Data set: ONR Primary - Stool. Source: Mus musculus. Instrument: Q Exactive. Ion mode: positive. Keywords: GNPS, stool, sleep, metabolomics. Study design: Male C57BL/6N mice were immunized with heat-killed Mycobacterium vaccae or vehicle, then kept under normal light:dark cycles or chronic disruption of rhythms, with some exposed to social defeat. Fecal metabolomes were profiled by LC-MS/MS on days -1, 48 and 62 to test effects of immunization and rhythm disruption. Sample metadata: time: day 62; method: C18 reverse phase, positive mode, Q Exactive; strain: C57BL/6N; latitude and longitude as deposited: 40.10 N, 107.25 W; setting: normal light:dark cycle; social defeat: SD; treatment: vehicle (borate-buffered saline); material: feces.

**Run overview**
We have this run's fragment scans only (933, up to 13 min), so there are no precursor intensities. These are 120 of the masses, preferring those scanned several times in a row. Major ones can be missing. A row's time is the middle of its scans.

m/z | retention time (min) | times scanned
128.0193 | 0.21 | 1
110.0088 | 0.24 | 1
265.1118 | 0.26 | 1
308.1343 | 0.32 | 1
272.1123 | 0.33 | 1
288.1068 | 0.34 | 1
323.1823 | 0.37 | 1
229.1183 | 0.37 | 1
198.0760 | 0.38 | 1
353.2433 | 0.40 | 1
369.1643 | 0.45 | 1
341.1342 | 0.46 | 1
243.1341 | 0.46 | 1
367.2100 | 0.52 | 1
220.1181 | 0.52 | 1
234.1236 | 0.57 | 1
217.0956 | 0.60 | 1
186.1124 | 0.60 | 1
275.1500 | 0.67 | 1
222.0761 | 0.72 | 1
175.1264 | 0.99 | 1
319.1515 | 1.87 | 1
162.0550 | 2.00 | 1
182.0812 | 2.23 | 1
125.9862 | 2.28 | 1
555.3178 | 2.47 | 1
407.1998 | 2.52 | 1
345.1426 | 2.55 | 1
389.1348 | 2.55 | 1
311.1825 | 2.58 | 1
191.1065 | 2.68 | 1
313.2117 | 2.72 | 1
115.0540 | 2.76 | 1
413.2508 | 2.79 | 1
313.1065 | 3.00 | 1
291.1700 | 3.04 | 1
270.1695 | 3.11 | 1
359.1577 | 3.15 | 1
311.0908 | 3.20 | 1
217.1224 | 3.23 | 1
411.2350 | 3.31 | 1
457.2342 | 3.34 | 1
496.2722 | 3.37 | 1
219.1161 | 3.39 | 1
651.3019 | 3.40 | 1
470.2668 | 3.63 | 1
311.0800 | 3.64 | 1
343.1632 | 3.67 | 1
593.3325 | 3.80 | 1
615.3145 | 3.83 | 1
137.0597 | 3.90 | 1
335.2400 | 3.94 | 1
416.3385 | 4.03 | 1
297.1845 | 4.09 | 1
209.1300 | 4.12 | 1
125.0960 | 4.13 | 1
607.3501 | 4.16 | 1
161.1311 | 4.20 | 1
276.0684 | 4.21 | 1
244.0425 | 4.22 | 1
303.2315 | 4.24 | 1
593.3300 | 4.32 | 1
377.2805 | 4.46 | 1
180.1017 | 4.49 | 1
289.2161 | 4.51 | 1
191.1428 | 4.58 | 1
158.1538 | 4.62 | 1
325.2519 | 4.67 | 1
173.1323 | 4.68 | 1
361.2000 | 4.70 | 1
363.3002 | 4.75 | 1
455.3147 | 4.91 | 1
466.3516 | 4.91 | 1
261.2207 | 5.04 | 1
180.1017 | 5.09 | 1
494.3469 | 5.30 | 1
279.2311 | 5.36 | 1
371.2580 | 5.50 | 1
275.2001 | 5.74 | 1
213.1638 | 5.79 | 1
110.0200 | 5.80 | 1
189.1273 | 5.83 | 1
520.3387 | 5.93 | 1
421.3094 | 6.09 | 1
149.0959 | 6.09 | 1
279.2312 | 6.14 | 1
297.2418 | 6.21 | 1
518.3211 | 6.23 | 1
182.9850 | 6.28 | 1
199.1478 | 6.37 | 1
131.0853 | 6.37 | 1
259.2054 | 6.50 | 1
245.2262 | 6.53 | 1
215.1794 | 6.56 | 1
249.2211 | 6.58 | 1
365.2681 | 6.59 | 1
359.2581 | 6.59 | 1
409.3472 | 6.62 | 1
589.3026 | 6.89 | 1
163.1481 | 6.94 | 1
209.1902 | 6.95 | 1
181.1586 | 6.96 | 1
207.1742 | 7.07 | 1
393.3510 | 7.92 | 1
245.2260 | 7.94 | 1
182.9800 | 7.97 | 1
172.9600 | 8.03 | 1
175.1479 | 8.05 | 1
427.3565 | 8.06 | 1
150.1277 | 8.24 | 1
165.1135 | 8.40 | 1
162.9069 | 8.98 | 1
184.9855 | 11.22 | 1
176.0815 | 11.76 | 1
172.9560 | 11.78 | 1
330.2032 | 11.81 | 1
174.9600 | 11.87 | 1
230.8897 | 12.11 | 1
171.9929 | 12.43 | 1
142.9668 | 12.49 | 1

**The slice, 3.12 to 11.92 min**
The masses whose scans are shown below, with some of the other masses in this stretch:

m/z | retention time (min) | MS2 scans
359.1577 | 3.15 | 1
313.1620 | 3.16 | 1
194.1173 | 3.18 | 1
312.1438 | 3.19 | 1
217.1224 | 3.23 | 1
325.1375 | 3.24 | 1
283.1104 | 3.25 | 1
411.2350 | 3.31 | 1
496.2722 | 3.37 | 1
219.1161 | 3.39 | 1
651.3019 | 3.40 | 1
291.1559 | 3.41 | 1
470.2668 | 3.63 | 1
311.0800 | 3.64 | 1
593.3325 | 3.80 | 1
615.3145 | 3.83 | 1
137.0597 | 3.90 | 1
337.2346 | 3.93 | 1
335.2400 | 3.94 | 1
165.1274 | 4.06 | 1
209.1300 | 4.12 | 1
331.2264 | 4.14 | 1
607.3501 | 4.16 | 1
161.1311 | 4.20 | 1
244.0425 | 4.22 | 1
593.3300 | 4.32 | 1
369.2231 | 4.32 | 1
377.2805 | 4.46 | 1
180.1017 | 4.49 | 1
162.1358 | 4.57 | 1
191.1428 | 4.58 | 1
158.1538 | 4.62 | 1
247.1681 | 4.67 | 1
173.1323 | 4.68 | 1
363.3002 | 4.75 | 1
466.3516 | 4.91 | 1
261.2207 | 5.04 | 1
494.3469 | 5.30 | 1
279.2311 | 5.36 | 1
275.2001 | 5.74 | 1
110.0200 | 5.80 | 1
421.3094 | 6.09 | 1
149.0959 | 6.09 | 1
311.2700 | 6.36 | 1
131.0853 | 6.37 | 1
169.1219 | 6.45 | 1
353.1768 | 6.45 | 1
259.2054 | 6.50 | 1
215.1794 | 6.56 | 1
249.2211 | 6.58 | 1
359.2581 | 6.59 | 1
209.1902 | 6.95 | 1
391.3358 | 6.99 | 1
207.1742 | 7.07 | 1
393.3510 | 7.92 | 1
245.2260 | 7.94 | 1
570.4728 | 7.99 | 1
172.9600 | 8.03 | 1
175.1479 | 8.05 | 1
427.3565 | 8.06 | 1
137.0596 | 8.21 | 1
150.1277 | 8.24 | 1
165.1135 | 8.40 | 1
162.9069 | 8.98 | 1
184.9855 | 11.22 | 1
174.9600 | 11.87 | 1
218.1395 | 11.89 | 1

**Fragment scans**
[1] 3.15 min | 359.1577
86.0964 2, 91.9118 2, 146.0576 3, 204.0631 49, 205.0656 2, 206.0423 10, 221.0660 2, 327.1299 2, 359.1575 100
Ion formula probably C17H24N2NaO5+. (p = 0.62).
Annotated peaks: 359.1575 precursor; 206.0423 C8H9NNaO4+; 204.0631 C9H11NNaO3+; 146.0576 C7H9NNaO+

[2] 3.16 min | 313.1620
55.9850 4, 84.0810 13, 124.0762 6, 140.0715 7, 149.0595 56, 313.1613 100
Fragments with one fitting formula: 124.0762 C7H10NO+, 84.0810 C5H10N+. No formula scored well. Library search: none.

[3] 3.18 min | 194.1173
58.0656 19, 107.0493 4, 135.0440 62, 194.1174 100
[M]+ of C11H16NO2; best candidate, uncertain: (4-carboxyphenyl)methyl-trimethylazanium, C[N+](C)(C)Cc1ccc(C(=O)O)cc1. (p = 0.58).
Annotated peaks: 194.1174 precursor; 135.0440 C8H7O2+; 107.0493 C7H7O+; 58.0656 C3H8N+
Chance of each structure for C11H16NO2 [M]+: (4-carboxyphenyl)methyl-trimethylazanium, C[N+](C)(C)Cc1ccc(C(=O)O)cc1 58%; (3-carboxyphenyl)methyl-trimethylazanium, C[N+](C)(C)Cc1cccc(C(=O)O)c1 6%; other 36%

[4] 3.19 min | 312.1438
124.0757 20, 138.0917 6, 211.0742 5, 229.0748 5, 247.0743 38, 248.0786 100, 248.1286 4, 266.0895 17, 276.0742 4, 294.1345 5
Ion formula C15H22NO6+; adduct and structure open. This scan alone may not settle the call. Some main peaks are unassigned, so the spectrum may be mixed.

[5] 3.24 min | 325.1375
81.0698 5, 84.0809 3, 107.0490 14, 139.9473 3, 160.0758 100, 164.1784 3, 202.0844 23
Fragments with one fitting formula: 107.0490 C7H7O+, 81.0698 C6H9+. No formula scored well. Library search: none.

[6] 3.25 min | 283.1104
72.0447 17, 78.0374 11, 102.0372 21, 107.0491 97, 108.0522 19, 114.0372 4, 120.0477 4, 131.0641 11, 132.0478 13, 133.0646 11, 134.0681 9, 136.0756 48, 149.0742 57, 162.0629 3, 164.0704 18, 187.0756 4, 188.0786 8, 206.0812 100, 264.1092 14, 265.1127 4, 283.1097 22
C13H19N2O3S+; most likely C13H18N2O3S as [M+H]+. No structure assigned. This scan alone may not settle the call. (p = 0.87).
Annotated peaks: 283.1097 precursor; 206.0812 C11H12NO3+; 187.0756 C12H11O2+; 164.0704 C9H10NO2+; 149.0742 C5H13N2OS+; 136.0756 C8H10NO+; 133.0646 C9H9O+; 132.0478 C5H10NOS+; 131.0641 C5H11N2S+; 107.0491 C7H7O+; 102.0372 C4H8NS+; 78.0374 C2H8NS+; 72.0447 C3H6NO+
Chance of each structure for C13H18N2O3S [M+H]+: O=C(CCN=C(O)Cc1ccc(O)cc1)NCCS (in silico) 10%; other 90%

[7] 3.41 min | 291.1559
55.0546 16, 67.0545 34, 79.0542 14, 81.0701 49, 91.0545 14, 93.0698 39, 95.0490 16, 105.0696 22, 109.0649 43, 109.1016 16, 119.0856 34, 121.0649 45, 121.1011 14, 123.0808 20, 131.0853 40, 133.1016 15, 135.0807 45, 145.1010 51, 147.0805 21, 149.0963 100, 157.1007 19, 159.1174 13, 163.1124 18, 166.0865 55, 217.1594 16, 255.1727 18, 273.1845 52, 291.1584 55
Ion formula probably C15H24NaO4+. (p = 0.54).
Annotated peaks: 291.1584 precursor; 217.1594 C15H21O+; 163.1124 C11H15O+; 159.1174 C12H15+; 157.1007 C12H13+; 149.0963 C10H13O+; 147.0805 C10H11O+; 145.1010 C11H13+; 135.0807 C9H11O+; 133.1016 C10H13+; 131.0853 C10H11+; 123.0808 C8H11O+; 121.1011 C9H13+; 121.0649 C8H9O+; 119.0856 C9H11+; 109.1016 C8H13+; 109.0649 C7H9O+; 105.0696 C8H9+; 95.0490 C6H7O+; 93.0698 C7H9+; 91.0545 C7H7+; 81.0701 C6H9+; 79.0542 C6H7+; 67.0545 C5H7+; 55.0546 C4H7+

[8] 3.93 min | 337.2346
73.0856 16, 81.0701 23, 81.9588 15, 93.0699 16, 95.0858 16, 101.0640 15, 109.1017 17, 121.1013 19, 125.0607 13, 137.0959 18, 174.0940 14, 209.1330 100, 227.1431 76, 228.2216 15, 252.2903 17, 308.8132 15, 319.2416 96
Ion formula probably C18H34NaO4+. This spectrum alone may not be enough to confirm it.

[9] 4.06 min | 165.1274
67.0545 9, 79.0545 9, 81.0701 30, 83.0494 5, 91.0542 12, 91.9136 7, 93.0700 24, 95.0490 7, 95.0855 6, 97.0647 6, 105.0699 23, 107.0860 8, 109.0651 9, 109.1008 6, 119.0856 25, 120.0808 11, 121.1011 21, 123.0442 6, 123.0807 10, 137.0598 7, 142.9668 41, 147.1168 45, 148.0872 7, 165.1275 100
Neutral losses: H2O to 147.1168, C3H6 to 123.0807, C2H6O to 119.0856, C4H8 to 109.0651. Fragments with one fitting formula: 147.1168 C11H15+, 123.0807 C8H11O+, 121.1011 C9H13+, 120.0808 C8H10N+, 119.0856 C9H11+, 109.1008 C8H13+, 109.0651 C7H9O+, 107.0860 C8H11+, 105.0699 C8H9+, 97.0647 C6H9O+, 95.0855 C7H11+, 95.0490 C6H7O+, 93.0700 C7H9+, 91.0542 C7H7+, 83.0494 C5H7O+, 81.0701 C6H9+, 79.0545 C6H7+, 67.0545 C5H7+. No formula scored well. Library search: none.

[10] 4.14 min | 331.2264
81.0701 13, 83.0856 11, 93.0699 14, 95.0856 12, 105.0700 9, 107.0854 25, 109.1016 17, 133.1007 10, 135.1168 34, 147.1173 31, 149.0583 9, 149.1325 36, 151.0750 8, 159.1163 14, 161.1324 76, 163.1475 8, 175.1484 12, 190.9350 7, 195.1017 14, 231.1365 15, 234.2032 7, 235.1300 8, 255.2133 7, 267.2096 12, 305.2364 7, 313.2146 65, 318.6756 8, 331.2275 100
C21H31O3+; most likely C21H30O3 as [M+H]+. No structure assigned. (p = 0.78).
Annotated peaks: 331.2275 precursor; 267.2096 C20H27+; 195.1017 C11H15O3+; 175.1484 C13H19+; 163.1475 C12H19+; 161.1324 C12H17+; 159.1163 C12H15+; 151.0750 C9H11O2+; 149.1325 C11H17+; 147.1173 C11H15+; 135.1168 C10H15+; 133.1007 C10H13+; 109.1016 C8H13+; 107.0854 C8H11+; 105.0700 C8H9+; 95.0856 C7H11+; 93.0699 C7H9+; 83.0856 C6H11+; 81.0701 C6H9+

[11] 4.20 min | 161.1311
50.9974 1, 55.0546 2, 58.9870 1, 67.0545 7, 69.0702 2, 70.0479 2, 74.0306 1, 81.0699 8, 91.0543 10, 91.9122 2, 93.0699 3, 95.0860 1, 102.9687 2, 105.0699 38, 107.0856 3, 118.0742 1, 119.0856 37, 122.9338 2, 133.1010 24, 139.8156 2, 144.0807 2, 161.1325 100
Neutral losses: C2H4 to 133.1010. Fragments with one fitting formula: 133.1010 C10H13+, 119.0856 C9H11+, 107.0856 C8H11+, 105.0699 C8H9+, 93.0699 C7H9+, 91.0543 C7H7+, 81.0699 C6H9+, 69.0702 C5H9+, 67.0545 C5H7+. No formula scored well. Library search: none.

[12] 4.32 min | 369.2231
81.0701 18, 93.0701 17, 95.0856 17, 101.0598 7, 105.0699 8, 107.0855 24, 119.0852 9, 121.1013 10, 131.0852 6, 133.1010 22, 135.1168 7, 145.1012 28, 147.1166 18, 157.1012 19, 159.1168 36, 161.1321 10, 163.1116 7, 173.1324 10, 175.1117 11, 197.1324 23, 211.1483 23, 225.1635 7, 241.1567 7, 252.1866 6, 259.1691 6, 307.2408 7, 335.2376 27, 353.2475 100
Fragments with one fitting formula: 173.1324 C13H17+, 163.1116 C11H15O+, 161.1321 C12H17+, 159.1168 C12H15+, 157.1012 C12H13+, 147.1166 C11H15+, 145.1012 C11H13+, 135.1168 C10H15+, 133.1010 C10H13+, 131.0852 C10H11+, 121.1013 C9H13+, 119.0852 C9H11+, 107.0855 C8H11+, 105.0699 C8H9+, 101.0598 C5H9O2+, 95.0856 C7H11+, 93.0701 C7H9+, 81.0701 C6H9+. No formula scored well. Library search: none.

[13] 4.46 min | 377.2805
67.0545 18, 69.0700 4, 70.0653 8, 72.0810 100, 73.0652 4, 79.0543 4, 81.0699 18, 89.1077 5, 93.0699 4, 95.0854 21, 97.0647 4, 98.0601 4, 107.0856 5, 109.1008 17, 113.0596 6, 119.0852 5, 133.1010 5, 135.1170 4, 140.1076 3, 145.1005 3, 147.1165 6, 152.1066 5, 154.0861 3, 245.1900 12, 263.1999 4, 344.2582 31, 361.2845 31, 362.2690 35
Ion formula probably C22H37N2O3+. This scan alone may not settle the call. (p = 0.88).
Annotated peaks: 245.1900 C17H25O+; 152.1066 C9H14NO+; 147.1165 C11H15+; 133.1010 C10H13+; 119.0852 C9H11+; 113.0596 C6H9O2+; 109.1008 C8H13+; 107.0856 C8H11+; 95.0854 C7H11+; 89.1077 C4H13N2+; 81.0699 C6H9+; 72.0810 C4H10N+; 70.0653 C4H8N+; 69.0700 C5H9+; 67.0545 C5H7+

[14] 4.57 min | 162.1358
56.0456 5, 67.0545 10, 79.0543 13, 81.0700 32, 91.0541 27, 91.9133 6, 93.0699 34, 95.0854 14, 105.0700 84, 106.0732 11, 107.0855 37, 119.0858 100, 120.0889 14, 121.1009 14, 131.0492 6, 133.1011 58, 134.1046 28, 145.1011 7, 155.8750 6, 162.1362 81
Ion formula C12H17+; adduct and structure open. The selected precursor is its M+1 isotope peak. (p = 0.97)

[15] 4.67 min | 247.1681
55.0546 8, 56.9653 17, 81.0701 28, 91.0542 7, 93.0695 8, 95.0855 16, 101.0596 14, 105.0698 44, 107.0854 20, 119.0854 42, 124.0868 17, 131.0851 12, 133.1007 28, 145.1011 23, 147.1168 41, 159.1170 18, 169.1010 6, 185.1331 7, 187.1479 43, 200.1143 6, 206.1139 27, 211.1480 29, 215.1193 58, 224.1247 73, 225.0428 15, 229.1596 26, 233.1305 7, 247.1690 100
Ion formula C16H23O2+; adduct and structure open. (p = 0.98).
Annotated peaks: 247.1690 precursor; 229.1596 C16H21O+; 211.1480 C16H19+; 187.1479 C14H19+; 185.1331 C14H17+; 169.1010 C13H13+; 159.1170 C12H15+; 147.1168 C11H15+; 145.1011 C11H13+; 133.1007 C10H13+; 131.0851 C10H11+; 119.0854 C9H11+; 107.0854 C8H11+; 105.0698 C8H9+; 101.0596 C5H9O2+; 95.0855 C7H11+; 93.0695 C7H9+; 91.0542 C7H7+; 81.0701 C6H9+; 55.0546 C4H7+

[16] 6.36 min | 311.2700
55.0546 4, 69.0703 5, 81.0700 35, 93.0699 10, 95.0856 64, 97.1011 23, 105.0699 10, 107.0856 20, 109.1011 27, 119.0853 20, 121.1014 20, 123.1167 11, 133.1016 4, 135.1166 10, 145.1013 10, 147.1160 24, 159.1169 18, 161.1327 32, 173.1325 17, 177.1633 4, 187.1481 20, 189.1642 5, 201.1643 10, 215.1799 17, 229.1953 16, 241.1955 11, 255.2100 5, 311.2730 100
Fragments with one fitting formula: 161.1327 C12H17+, 135.1166 C10H15+, 133.1016 C10H13+, 123.1167 C9H15+, 121.1014 C9H13+, 119.0853 C9H11+, 109.1011 C8H13+, 107.0856 C8H11+, 105.0699 C8H9+, 97.1011 C7H13+, 95.0856 C7H11+, 93.0699 C7H9+, 81.0700 C6H9+, 69.0703 C5H9+, 55.0546 C4H7+. Ranked ion formulas (unconfirmed): C18H35N2O2+, score 0.08. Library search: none.

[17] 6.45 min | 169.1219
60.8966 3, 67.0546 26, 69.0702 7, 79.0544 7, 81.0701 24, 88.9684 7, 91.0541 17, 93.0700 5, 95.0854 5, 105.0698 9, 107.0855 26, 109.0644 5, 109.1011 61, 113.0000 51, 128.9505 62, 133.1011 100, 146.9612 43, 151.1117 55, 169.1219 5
C10H17O2+; most likely C10H16O2 as [M+H]+. No structure assigned. (p = 0.88). Class: Lactones.
Annotated peaks: 169.1219 precursor; 151.1117 C10H15O+; 133.1011 C10H13+; 109.1011 C8H13+; 109.0644 C7H9O+; 107.0855 C8H11+; 105.0698 C8H9+; 95.0854 C7H11+; 93.0700 C7H9+; 91.0541 C7H7+; 81.0701 C6H9+; 79.0544 C6H7+; 69.0702 C5H9+; 67.0546 C5H7+

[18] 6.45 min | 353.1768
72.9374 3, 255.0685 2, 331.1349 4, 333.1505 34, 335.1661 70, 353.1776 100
C20H22FN4O+; most likely C20H21FN4O as [M+H]+. No structure assigned. This scan alone may not settle the call. (p = 0.72).
Annotated peaks: 353.1776 precursor; 335.1661 C20H20FN4+

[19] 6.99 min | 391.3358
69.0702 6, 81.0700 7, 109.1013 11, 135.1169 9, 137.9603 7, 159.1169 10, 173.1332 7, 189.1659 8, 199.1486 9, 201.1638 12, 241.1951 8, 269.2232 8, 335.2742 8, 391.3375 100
Ion formula probably C29H43+. (p = 0.56).
Annotated peaks: 391.3375 precursor; 335.2742 C25H35+; 241.1951 C18H25+; 201.1638 C15H21+; 199.1486 C15H19+; 173.1332 C13H17+; 159.1169 C12H15+; 135.1169 C10H15+; 109.1013 C8H13+; 81.0700 C6H9+; 69.0702 C5H9+

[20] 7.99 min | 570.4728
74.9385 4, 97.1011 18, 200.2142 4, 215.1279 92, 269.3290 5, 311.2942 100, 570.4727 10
Ranked ion formulas (unconfirmed): C33H64NO6+, score 0.87. Under C33H64NO6+: fragments: 311.2942 C20H39O2+, 215.1279 C11H19O4+, 97.1011 C7H13+. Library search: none.

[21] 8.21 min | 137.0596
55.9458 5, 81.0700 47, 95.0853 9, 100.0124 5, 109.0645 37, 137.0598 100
C8H9O2+; most likely C8H8O2 as [M+H]+. No structure assigned. (p = 0.77).
Annotated peaks: 137.0598 precursor; 109.0645 C7H9O+; 81.0700 C6H9+
Chance of each structure for C8H8O2 [M+H]+: alpha-Methyl-2-furanacrolein, CC(C=O)=Cc1ccco1 31%; 4-oxatricyclo[4.2.1.03,7]non-1-en-5-one, O=C1OC2C=C3CC1C2C3 7%; other 62%

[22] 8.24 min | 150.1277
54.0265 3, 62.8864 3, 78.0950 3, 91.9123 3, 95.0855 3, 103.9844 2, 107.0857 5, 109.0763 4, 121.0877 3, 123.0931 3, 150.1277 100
Ion formula C10H16N+; adduct and structure open.

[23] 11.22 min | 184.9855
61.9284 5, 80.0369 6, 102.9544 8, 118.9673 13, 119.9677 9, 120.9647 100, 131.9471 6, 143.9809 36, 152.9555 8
Reads as inorganic or metal-containing ion. (p = 0.80)

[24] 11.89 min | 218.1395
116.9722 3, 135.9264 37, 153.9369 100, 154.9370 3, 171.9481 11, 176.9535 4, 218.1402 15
Ion formula probably C11H16N5+. Another ion of the same compound would help confirm this. Some main peaks are unassigned, so the spectrum may be mixed.

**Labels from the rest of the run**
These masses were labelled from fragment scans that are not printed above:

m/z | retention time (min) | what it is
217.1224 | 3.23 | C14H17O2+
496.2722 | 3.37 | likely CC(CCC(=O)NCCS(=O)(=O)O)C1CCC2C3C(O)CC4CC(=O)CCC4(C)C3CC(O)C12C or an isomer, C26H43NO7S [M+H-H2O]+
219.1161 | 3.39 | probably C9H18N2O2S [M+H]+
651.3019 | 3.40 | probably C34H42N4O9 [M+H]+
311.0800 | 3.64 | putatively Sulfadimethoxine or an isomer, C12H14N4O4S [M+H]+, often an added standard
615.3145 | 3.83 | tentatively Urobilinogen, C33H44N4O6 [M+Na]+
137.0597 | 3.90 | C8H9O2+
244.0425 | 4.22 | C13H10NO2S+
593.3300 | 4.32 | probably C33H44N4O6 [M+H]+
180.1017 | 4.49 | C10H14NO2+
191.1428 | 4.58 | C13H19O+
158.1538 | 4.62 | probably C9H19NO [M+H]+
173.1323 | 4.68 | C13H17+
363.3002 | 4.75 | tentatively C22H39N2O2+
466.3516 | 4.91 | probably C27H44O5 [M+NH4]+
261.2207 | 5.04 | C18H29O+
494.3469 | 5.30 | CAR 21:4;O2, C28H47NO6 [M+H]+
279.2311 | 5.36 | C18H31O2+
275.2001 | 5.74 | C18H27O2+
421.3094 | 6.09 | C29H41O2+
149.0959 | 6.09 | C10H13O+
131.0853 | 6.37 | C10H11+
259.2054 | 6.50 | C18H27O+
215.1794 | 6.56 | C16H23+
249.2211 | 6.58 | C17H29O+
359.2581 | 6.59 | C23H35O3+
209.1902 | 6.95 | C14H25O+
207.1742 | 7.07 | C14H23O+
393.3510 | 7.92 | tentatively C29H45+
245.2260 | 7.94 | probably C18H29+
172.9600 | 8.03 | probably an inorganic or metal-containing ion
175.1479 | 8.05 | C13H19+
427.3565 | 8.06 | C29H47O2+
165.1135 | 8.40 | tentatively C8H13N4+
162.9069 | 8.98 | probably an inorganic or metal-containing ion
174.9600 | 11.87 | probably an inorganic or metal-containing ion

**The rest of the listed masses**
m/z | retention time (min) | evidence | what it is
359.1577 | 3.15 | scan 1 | tentatively C17H24N2NaO5+
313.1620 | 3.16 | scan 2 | no label
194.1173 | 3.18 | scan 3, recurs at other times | tentatively (4-carboxyphenyl)methyl-trimethylazanium, C11H16NO2 [M]+, usually a lab contaminant (perhaps background, or a peak's tail)
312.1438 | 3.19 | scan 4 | probably C15H22NO6+ (the spectrum may be mixed)
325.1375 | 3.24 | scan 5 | no label
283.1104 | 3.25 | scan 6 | probably C13H18N2O3S [M+H]+
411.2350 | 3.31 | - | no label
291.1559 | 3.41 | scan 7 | tentatively C15H24NaO4+
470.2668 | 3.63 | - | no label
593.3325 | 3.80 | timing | probably [M+H]+ of the molecule that gives 615.3145 (tentatively Urobilinogen)
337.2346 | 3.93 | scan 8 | tentatively C18H34NaO4+
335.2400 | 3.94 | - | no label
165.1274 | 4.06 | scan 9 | no label
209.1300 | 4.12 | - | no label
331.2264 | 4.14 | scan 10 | probably C21H30O3 [M+H]+
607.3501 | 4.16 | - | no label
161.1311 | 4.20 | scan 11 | no label
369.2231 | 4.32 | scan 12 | no label
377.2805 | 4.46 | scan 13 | tentatively C22H37N2O3+
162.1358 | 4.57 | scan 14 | perhaps an isotope peak of C12H17+
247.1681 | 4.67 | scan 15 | C16H23O2+
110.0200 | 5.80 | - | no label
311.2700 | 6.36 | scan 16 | no label
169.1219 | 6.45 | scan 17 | probably C10H16O2 [M+H]+
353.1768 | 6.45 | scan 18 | probably C20H21FN4O [M+H]+
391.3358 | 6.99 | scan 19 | tentatively C29H43+
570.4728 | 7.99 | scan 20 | no label
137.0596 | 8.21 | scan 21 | probably C8H8O2 [M+H]+
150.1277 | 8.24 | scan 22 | probably C10H16N+
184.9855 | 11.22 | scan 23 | probably an inorganic or metal-containing ion
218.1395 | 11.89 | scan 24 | tentatively C11H16N5+ (the spectrum may be mixed)

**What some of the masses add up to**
- At 3.83 min, 2 masses probably come from one molecule, tentatively Urobilinogen (C33H44N4O6): 615.3145 [M+Na]+ and 593.3325 [M+H]+.